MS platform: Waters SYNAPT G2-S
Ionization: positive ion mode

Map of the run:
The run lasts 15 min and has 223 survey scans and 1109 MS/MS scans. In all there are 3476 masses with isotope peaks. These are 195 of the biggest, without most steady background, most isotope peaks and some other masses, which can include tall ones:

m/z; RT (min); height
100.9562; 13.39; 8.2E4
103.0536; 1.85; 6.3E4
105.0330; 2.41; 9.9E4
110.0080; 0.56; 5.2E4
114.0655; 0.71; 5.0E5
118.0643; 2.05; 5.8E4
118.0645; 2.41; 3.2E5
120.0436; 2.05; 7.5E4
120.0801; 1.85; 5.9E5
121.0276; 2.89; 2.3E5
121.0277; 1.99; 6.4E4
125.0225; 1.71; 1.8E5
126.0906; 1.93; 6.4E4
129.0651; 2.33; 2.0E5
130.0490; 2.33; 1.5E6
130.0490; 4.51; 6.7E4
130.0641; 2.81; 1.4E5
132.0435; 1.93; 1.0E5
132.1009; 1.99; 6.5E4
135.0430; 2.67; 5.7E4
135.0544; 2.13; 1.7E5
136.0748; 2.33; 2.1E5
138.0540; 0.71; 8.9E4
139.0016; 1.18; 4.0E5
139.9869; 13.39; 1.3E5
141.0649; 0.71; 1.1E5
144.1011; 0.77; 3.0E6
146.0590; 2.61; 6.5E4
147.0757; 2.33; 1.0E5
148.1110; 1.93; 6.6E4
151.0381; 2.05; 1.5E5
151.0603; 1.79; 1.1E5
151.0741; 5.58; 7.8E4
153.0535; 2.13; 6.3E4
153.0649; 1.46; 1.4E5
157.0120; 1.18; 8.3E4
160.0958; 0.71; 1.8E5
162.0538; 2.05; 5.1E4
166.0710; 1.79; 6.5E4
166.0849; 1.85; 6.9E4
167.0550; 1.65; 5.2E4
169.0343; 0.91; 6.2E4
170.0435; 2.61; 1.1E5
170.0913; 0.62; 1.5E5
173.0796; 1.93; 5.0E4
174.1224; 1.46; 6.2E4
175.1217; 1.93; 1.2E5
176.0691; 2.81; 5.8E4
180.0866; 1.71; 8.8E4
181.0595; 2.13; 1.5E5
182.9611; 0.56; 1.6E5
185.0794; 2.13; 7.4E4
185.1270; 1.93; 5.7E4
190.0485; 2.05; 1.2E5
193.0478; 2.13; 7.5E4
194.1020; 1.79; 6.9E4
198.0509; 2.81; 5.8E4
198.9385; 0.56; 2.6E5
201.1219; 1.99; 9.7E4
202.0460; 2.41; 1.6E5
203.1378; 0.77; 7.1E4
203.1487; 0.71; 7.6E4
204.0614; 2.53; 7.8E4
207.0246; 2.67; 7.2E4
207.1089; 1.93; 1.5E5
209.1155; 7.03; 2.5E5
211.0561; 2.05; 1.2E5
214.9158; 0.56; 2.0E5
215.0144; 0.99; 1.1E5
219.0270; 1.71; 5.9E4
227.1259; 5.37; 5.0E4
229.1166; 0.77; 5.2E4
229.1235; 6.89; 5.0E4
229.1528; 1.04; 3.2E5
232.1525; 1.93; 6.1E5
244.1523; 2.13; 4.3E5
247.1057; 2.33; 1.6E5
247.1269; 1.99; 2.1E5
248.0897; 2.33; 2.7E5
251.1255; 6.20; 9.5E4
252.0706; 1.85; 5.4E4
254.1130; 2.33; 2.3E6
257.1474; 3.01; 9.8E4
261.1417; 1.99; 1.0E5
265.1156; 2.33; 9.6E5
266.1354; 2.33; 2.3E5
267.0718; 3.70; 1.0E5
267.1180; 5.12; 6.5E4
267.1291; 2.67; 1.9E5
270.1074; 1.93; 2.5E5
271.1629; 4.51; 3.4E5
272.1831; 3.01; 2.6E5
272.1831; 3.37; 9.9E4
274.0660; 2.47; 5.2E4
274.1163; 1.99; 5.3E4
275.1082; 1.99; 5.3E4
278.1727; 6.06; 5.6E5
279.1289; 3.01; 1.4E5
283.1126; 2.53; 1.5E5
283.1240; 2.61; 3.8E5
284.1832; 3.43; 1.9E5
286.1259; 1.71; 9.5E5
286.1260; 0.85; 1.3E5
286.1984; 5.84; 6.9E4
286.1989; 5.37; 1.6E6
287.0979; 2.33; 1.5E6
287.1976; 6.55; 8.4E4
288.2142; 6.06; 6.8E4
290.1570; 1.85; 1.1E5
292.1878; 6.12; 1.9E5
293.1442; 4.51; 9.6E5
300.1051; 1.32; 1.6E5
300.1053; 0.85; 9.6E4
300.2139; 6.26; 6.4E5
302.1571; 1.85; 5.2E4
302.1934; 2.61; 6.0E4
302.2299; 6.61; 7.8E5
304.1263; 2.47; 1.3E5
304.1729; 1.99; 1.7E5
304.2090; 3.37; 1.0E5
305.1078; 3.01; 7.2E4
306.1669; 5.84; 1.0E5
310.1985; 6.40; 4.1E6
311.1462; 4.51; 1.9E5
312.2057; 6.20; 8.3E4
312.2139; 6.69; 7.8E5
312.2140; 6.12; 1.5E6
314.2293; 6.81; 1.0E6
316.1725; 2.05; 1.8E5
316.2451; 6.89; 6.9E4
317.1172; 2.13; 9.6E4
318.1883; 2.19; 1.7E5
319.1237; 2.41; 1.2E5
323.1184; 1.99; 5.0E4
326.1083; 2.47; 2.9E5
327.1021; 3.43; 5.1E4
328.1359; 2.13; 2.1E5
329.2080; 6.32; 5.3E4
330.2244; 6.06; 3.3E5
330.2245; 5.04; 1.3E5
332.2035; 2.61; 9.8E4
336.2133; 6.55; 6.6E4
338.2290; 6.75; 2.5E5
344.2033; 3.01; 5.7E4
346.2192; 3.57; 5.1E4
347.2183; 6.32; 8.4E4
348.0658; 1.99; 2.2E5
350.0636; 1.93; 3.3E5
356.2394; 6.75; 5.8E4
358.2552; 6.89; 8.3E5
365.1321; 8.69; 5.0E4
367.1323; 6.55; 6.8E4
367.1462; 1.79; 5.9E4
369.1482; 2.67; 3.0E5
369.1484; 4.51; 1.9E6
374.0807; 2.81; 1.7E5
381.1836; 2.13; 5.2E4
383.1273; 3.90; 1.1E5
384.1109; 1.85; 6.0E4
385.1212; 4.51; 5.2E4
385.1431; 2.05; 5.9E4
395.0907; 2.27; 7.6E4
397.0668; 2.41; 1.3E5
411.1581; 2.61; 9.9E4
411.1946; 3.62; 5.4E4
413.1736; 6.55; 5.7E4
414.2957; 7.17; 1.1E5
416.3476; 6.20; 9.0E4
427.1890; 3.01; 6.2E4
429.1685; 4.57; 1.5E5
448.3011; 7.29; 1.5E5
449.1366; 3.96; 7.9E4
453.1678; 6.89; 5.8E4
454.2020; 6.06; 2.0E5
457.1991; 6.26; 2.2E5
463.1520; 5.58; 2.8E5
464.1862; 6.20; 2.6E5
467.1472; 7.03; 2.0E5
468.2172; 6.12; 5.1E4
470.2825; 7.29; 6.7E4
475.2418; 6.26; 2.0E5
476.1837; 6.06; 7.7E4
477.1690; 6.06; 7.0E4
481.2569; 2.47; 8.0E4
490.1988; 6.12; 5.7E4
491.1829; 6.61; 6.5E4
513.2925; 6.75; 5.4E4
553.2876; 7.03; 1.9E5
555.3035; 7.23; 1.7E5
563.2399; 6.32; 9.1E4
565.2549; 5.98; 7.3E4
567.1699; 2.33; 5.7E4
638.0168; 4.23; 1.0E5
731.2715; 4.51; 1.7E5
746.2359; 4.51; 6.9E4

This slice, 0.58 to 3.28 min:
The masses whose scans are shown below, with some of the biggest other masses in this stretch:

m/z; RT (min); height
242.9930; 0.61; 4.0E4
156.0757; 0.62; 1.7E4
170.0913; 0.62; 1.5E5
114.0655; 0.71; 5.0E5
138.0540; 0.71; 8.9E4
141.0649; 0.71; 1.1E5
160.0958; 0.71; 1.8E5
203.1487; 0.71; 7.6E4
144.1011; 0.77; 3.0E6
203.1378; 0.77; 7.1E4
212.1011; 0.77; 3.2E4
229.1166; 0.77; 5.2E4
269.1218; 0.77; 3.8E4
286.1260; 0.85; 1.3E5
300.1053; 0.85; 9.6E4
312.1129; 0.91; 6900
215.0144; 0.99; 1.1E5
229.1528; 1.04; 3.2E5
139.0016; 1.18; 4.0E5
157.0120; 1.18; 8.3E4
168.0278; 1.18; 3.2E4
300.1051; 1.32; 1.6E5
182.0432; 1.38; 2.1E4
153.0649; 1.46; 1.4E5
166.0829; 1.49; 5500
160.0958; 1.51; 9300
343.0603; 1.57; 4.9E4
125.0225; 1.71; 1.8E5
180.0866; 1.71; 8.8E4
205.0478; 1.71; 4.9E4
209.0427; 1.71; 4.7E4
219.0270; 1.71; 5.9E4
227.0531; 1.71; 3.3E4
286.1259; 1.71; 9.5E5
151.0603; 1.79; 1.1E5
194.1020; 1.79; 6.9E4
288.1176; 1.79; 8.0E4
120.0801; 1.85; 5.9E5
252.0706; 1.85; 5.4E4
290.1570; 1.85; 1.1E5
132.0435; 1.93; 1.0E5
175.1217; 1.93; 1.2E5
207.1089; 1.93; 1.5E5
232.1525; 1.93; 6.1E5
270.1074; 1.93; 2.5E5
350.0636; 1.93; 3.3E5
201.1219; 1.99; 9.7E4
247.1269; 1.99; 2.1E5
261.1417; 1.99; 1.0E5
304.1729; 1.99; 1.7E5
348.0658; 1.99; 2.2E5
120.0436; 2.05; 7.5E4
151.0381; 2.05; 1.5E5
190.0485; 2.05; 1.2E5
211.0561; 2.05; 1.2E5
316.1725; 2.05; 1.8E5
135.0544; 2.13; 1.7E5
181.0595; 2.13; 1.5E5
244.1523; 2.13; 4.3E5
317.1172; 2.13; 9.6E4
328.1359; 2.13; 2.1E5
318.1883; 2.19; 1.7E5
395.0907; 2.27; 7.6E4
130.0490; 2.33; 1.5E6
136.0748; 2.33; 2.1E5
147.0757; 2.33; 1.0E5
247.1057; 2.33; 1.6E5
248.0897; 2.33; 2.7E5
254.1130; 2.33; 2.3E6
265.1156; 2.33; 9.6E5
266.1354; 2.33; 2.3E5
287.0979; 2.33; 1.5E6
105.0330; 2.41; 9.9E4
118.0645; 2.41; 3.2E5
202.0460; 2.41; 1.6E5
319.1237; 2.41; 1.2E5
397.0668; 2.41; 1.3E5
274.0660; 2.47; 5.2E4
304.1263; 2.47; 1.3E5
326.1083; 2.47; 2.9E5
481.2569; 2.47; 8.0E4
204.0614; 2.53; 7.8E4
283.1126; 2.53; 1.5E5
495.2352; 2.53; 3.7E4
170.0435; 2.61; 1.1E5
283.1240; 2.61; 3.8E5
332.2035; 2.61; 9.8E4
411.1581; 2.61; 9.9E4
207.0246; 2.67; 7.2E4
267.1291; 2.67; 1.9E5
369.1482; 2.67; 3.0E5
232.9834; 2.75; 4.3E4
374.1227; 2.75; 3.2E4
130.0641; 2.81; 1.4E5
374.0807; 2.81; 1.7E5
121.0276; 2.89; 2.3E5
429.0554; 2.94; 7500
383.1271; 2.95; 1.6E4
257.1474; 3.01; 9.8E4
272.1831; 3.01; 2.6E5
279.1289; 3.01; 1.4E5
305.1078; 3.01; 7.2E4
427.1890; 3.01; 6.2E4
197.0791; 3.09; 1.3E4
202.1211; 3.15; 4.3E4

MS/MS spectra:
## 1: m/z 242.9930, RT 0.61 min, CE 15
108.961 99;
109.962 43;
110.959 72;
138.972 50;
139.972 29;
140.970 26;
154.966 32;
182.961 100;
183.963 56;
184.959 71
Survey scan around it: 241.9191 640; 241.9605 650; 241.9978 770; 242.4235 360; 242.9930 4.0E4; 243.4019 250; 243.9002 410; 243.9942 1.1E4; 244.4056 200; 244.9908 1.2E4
Reads as inorganic or metal-containing ion.

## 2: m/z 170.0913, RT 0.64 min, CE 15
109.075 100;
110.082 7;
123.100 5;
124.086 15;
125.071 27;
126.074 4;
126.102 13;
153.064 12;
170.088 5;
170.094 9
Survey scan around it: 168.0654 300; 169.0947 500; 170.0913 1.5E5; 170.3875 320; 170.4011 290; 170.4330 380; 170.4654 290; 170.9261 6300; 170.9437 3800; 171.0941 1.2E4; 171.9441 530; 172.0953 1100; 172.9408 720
The ion is C7H12N3O2+. A better scan would help confirm this.

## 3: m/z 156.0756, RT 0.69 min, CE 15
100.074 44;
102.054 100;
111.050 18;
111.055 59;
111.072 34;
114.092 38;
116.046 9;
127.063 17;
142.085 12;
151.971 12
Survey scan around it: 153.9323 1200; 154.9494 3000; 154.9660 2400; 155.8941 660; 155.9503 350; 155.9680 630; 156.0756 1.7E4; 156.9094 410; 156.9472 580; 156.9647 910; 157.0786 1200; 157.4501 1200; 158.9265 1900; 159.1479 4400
Neutral losses: CH3NO to 111.055. Fragments with one fitting formula: 102.054 C4H8NO2+.

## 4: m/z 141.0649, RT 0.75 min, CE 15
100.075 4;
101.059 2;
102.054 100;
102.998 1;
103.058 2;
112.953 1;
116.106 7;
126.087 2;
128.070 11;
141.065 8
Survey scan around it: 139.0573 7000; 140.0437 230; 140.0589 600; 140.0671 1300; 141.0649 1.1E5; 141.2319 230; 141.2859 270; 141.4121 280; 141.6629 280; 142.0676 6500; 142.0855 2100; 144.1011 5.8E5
The ion is C6H9N2O2+. A better scan would help confirm this.
Fragment ions: m/z 141.065 precursor | m/z 102.054 C4H8NO2+

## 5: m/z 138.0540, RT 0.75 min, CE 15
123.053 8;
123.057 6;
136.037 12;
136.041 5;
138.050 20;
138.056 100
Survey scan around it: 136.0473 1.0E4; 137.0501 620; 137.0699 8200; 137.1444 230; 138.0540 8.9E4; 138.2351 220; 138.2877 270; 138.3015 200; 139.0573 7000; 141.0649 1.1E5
The ion is C7H8NO2+. A better scan would help confirm this.

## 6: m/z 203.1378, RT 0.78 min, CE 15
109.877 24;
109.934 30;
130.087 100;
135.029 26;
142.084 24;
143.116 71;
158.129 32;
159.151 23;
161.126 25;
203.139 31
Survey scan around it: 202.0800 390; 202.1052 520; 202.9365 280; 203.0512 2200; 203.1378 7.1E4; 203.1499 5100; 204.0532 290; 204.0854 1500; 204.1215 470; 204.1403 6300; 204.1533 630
Tentative composition C9H19N2O3+. A better scan would help confirm this. Much of the strong signal is not assigned to this ion.

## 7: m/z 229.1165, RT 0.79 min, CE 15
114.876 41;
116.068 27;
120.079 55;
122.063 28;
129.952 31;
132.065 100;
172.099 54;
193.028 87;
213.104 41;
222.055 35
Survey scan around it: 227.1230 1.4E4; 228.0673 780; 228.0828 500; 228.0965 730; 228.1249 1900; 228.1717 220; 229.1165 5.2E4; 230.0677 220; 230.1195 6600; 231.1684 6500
Tentative composition C10H17N2O4+. A better scan would help confirm this. Much of the strong signal is not assigned to this ion.

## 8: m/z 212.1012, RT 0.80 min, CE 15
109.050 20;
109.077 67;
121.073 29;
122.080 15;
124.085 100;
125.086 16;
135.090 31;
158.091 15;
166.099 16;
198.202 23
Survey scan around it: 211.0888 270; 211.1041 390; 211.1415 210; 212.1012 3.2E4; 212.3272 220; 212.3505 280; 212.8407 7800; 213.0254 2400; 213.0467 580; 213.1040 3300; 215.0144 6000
The ion is C9H14N3O3+. A better scan would help confirm this.

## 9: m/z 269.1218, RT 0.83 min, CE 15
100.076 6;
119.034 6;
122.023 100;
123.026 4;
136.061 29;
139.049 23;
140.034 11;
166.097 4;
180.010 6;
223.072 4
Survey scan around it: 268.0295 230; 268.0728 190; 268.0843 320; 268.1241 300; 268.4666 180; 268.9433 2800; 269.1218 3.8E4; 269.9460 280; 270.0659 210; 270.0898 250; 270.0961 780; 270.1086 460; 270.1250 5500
Tentative composition C11H17N4O4+.
Fragment ions: m/z 140.034 C6H6NO3+ | m/z 136.061 C4H10NO4+ | m/z 122.023 C6H4NO2+ | m/z 100.076 C5H10NO+

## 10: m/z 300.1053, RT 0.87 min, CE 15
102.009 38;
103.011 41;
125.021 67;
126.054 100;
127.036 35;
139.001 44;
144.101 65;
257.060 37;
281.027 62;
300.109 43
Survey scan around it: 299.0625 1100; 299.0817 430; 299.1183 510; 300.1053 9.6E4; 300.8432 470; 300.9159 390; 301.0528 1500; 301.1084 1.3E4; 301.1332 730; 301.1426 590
Not annotated.

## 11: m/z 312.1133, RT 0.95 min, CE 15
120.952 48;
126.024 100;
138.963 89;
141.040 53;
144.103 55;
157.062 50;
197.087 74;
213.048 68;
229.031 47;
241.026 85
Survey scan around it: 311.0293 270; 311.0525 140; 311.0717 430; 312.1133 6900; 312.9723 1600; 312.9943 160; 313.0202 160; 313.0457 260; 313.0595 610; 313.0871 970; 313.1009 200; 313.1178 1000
Fragments with one fitting formula: 144.103 C7H14NO2+.

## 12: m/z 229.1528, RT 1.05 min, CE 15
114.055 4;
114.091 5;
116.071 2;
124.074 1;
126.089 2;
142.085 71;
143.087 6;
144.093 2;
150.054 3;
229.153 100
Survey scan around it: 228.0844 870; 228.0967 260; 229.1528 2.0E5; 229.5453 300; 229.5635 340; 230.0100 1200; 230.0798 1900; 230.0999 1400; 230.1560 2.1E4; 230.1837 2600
Tentatively Tmap, CC(C(=O)N1CCCC1C(=O)[O-])[N+](C)(C)C (C11H21N2O3, [M]+).
Chance of each structure: Tmap, CC(C(=O)N1CCCC1C(=O)[O-])[N+](C)(C)C as [M]+ (66%) | C[N+](C)(C)CCC(=O)N1CCCC1C(=O)O as [M]+ (in silico) (3%) | not listed (31%)
Fragment ions: m/z 229.153 precursor | m/z 142.085 C7H12NO2+ | m/z 114.091 C6H12NO+ | m/z 114.055 C5H8NO2+

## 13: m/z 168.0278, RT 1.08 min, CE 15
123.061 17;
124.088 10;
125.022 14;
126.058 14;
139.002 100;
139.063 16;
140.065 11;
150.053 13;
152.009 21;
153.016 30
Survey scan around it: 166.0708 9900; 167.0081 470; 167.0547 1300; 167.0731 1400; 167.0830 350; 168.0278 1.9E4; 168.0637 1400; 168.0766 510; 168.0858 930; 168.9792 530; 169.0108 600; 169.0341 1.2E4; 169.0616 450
Neutral losses: HNCO to 125.022.

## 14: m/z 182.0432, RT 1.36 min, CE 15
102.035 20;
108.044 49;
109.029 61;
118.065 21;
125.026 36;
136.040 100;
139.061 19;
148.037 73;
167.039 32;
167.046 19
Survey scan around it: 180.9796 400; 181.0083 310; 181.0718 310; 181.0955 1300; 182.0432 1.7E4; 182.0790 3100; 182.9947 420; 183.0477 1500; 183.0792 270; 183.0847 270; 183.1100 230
Neutral losses: C2H2O3 to 108.044.

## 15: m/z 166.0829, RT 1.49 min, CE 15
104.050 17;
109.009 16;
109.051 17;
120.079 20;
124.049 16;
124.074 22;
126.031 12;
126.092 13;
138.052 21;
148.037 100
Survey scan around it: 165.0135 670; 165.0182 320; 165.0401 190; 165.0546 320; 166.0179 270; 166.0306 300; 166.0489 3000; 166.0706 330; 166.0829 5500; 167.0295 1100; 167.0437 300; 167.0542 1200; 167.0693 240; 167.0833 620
Not annotated. The spectrum may be mixed.

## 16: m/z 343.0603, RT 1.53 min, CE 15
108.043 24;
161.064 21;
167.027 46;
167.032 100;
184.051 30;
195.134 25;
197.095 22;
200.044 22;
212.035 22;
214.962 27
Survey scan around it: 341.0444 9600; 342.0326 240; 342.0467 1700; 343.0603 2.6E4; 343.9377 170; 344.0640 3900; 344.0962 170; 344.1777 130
Neutral losses: C6H8O6 to 167.027.

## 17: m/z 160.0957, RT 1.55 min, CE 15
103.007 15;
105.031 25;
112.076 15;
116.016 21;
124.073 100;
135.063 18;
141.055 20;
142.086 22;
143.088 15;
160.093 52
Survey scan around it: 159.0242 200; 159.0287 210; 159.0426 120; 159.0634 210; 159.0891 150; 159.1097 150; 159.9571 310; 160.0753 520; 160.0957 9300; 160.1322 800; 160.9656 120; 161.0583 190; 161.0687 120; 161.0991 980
Neutral losses: H2O to 142.086.

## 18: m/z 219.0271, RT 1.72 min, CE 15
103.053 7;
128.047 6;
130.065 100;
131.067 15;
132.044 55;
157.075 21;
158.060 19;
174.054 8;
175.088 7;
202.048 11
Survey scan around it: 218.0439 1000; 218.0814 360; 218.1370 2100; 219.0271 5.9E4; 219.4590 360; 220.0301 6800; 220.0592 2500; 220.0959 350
Tentative composition C7H8KN4O2+. This ion alone may not settle the call. Much of the strong signal is not assigned to this ion.

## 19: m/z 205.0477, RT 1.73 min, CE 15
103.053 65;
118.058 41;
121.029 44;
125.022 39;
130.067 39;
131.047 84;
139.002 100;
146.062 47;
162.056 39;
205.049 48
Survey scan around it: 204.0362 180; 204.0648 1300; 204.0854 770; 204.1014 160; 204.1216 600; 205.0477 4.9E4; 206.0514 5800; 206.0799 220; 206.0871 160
Tentative composition C11H9O4+. This spectrum alone may not be enough to confirm it. Much of the strong signal is not assigned to this ion.

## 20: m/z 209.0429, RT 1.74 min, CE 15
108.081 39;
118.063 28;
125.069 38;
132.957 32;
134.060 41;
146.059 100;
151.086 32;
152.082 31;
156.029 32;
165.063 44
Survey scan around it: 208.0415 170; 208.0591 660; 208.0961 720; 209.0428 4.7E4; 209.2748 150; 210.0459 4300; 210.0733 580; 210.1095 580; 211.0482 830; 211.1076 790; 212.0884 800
Tentative composition C6H10KN4O2+. This ion alone may not settle the call. Much of the strong signal is not assigned to this ion.

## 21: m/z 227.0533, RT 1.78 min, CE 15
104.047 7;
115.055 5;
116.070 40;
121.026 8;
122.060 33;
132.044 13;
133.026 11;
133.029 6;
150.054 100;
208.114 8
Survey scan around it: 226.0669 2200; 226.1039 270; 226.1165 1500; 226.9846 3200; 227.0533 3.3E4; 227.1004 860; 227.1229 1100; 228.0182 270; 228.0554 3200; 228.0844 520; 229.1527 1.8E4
Fragments with one fitting formula: 115.055 C9H7+.

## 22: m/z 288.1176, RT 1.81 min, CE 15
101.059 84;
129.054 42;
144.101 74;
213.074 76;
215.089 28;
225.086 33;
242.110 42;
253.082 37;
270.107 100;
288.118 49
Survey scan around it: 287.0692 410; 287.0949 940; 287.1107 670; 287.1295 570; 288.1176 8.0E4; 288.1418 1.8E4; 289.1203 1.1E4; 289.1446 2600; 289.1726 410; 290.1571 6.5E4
Neutral losses: H2O to 270.107, H2O + NH3 to 253.082.

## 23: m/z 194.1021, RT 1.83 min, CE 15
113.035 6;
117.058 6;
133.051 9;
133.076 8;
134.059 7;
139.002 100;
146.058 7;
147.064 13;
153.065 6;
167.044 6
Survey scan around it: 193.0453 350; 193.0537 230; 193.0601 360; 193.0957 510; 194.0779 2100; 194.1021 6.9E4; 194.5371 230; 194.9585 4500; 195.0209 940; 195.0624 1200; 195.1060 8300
Tentative composition C8H12N5O+. A better scan would help confirm this. Much of the strong signal is not assigned to this ion.

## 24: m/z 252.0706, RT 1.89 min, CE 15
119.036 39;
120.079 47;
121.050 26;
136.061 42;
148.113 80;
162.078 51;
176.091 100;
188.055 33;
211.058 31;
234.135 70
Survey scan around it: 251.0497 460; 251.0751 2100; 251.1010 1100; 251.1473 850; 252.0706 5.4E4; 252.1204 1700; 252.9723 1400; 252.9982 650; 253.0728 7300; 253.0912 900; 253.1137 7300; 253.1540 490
Neutral losses: CH2O2 + H2O to 188.055. Fragments with one fitting formula: 148.113 C10H14N+.

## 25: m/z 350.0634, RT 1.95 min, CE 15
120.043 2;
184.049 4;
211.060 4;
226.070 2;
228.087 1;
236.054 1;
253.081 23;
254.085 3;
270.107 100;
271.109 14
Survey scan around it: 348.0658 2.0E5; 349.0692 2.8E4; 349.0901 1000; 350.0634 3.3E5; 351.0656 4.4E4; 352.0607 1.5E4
Likely formula C12H11N7O4S ([M+H]+, ion C12H12N7O4S+).

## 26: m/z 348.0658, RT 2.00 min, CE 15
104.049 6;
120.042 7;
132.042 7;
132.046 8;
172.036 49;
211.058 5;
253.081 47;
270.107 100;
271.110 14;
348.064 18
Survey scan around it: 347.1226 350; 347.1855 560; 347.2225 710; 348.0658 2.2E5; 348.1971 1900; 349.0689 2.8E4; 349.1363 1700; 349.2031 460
Tentative composition C14H15NNaO8+. A better scan would help confirm this.

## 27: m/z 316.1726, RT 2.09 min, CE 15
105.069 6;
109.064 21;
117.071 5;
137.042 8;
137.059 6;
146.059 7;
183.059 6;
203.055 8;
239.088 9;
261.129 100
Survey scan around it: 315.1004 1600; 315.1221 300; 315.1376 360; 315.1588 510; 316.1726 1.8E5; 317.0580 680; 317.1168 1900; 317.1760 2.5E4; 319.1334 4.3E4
Tentative composition C15H26NO6+. A better scan would help confirm this. Much of the strong signal is not assigned to this ion.

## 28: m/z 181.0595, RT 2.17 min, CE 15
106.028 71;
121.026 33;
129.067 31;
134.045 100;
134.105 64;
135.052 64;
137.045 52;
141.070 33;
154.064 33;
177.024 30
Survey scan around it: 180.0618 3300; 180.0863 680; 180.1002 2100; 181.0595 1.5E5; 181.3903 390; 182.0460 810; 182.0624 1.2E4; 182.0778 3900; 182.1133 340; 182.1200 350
Tentative composition C8H9N2O3+. A better scan would help confirm this. Much of the strong signal is not assigned to this ion.

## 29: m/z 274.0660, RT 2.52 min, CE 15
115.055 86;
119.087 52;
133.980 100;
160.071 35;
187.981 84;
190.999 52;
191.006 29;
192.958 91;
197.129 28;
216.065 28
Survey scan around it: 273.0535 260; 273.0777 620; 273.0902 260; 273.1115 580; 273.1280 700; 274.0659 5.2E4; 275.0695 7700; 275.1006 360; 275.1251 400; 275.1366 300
Fragments with one fitting formula: 115.055 C9H7+.

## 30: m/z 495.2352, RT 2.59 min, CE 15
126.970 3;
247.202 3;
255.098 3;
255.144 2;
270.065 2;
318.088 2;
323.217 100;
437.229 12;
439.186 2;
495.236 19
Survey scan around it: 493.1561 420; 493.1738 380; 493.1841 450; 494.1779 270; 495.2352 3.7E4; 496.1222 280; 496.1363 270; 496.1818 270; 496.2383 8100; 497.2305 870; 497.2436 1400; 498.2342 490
Formula candidates: C27H36NaO7+ 0.12.

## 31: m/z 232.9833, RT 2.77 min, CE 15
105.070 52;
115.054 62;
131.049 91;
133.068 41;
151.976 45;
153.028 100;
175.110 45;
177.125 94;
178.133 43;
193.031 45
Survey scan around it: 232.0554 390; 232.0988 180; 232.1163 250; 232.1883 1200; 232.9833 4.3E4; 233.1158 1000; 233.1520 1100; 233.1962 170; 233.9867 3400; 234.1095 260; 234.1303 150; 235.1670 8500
Neutral losses: SO3 to 153.028.

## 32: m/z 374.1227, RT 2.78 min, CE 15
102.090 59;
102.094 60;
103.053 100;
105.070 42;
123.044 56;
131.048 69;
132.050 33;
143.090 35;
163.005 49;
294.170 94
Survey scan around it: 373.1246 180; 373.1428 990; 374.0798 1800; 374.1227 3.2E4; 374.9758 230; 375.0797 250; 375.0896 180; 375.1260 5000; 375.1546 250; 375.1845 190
Formula candidates: C14H25NNaO7S+ 0.09.

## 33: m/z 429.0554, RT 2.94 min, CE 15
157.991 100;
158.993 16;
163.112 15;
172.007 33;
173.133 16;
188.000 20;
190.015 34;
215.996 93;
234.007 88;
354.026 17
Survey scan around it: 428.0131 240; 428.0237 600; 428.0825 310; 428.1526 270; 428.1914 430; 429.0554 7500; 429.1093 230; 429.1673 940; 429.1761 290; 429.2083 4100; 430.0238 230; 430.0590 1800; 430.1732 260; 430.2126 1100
Fragments with one fitting formula: 173.133 C13H17+. The spectrum may be mixed.

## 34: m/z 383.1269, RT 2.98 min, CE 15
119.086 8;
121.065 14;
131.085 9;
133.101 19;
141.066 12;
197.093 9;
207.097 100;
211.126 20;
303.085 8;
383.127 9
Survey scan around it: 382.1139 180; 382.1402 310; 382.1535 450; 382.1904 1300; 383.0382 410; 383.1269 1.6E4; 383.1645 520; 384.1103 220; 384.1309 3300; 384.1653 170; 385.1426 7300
Neutral losses: C6H8O6 to 207.097. Fragments with one fitting formula: 119.086 C9H11+.

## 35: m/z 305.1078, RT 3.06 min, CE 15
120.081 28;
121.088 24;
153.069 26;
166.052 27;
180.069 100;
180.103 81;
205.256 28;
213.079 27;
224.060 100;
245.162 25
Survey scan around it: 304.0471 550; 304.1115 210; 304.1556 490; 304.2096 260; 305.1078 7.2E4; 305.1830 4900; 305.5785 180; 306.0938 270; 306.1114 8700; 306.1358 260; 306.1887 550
Fragments with one fitting formula: 120.081 C8H10N+. Possible markers: 120.081 (phenylalanine immonium). Formula candidates: C12H22N2O3PS+ 0.16.

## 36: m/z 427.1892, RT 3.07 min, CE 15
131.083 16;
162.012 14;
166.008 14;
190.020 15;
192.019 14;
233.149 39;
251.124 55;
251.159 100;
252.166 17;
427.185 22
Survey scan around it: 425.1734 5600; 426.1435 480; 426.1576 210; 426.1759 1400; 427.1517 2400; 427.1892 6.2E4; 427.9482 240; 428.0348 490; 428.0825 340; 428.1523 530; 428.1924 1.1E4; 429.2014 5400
Neutral losses: C6H8O6 to 251.159. Formula candidates: C20H31N2O6S+ 0.25.

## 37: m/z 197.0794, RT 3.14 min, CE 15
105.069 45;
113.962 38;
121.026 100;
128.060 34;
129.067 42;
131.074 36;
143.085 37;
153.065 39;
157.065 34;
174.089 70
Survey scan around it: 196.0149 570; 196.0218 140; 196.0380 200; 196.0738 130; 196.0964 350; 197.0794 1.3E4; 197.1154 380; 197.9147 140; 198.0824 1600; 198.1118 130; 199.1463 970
Fragments with one fitting formula: 143.085 C11H11+.

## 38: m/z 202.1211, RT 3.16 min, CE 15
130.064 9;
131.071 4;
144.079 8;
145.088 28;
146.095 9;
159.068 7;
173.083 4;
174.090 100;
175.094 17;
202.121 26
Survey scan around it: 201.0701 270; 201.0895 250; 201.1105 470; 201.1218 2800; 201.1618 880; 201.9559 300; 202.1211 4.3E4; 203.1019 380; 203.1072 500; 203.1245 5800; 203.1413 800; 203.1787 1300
Tentatively 6-ethoxy-2,4-dimethylquinoline, CCOc1ccc2nc(C)cc(C)c2c1 (C13H15NO, [M+H]+).
Chance of each structure for C13H15NO [M+H]+: 6-ethoxy-2,4-dimethylquinoline, CCOc1ccc2nc(C)cc(C)c2c1 (66%) | not listed (34%)
Fragment ions: m/z 202.121 precursor | m/z 174.090 C11H12NO+ | m/z 146.095 C10H12N+ | m/z 130.064 C9H8N+

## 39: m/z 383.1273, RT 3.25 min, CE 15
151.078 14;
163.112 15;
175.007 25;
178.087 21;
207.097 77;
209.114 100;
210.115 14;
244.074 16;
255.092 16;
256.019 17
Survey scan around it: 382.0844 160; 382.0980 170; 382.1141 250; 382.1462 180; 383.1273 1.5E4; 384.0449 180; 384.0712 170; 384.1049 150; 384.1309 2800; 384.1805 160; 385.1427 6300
Neutral losses: C6H8O6 to 207.097. Formula candidates: C17H23N2O6S+ 0.29.

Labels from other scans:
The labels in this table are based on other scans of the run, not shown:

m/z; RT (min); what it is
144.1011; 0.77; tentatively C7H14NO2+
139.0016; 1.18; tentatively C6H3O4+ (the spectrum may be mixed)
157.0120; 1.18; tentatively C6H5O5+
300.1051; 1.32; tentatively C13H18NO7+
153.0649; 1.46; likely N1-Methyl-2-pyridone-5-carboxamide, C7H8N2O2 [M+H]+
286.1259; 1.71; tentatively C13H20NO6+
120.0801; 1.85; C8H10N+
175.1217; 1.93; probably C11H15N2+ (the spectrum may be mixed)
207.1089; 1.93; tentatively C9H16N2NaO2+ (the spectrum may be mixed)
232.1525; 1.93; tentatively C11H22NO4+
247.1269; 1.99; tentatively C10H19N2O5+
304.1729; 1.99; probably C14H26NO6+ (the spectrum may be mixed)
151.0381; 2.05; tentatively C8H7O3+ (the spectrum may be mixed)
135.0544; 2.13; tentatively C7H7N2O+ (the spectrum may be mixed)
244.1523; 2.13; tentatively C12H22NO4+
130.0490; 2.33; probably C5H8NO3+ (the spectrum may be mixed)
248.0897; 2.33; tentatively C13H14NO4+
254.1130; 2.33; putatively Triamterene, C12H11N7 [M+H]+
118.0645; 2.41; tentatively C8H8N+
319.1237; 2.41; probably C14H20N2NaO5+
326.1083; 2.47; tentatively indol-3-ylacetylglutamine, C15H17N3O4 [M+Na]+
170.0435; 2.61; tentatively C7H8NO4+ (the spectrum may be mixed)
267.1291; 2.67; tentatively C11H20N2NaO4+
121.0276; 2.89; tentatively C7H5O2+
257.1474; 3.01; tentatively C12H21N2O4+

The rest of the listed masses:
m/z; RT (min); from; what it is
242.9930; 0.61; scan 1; probably an inorganic or metal-containing ion
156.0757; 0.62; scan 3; unlabelled
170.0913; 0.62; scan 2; probably C7H12N3O2+
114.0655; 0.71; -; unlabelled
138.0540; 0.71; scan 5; probably C7H8NO2+
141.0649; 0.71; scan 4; probably C6H9N2O2+
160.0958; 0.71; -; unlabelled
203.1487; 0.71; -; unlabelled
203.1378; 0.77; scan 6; tentatively C9H19N2O3+ (the spectrum may be mixed)
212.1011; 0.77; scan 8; probably C9H14N3O3+
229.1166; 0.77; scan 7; tentatively C10H17N2O4+ (the spectrum may be mixed)
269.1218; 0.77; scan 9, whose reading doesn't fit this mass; unlabelled
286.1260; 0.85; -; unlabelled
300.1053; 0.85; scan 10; unlabelled
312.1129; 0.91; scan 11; unlabelled
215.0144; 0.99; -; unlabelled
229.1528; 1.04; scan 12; tentatively Tmap, C11H21N2O3 [M]+
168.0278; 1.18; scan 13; unlabelled
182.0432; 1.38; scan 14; unlabelled
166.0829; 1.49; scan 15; unlabelled
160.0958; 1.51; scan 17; unlabelled
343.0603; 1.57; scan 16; unlabelled
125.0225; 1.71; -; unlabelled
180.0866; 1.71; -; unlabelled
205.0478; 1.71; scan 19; tentatively C11H9O4+ (the spectrum may be mixed)
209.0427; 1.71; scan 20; tentatively C6H10KN4O2+ (the spectrum may be mixed)
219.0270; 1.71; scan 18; tentatively C7H8KN4O2+ (the spectrum may be mixed)
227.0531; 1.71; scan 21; unlabelled
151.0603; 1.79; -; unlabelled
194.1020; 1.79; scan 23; tentatively C8H12N5O+ (the spectrum may be mixed)
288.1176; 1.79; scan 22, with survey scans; probably an isotope peak of 286.1259
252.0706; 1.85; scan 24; unlabelled
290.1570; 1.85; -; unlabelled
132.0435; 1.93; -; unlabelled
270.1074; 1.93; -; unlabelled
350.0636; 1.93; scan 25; probably C12H11N7O4S [M+H]+
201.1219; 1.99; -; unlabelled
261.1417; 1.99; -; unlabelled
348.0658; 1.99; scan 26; tentatively C14H15NNaO8+
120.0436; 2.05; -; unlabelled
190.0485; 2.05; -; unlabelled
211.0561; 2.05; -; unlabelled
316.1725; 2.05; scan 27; tentatively C15H26NO6+ (the spectrum may be mixed)
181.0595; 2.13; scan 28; tentatively C8H9N2O3+ (the spectrum may be mixed)
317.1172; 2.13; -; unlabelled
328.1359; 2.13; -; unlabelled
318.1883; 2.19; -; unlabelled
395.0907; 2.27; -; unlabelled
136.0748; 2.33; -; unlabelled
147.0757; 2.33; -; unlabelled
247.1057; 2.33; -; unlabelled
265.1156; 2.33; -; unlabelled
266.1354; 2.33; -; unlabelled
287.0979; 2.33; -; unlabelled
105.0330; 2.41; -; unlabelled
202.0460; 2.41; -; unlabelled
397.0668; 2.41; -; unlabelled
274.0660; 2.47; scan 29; unlabelled
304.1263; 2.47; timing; probably [M+H]+ of the molecule that gives 326.1083 (tentatively indol-3-ylacetylglutamine)
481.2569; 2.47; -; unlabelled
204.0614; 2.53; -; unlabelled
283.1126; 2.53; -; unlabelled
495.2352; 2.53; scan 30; unlabelled
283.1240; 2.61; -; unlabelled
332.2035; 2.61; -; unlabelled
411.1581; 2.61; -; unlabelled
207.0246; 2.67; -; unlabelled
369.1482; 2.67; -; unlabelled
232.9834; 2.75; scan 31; unlabelled
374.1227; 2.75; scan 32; unlabelled
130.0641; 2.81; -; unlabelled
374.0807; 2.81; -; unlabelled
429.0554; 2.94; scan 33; unlabelled
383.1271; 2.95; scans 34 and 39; unlabelled
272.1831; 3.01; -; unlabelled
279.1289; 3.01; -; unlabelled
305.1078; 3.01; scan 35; unlabelled
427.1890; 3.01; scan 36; unlabelled
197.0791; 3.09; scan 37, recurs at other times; unlabelled (perhaps background, or a peak's tail)
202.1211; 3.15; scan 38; tentatively 6-ethoxy-2,4-dimethylquinoline, C13H15NO [M+H]+

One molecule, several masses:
- At 2.47 min, 2 masses probably come from one molecule, tentatively indol-3-ylacetylglutamine (C15H17N3O4): 326.1083 [M+Na]+ and 304.1263 [M+H]+.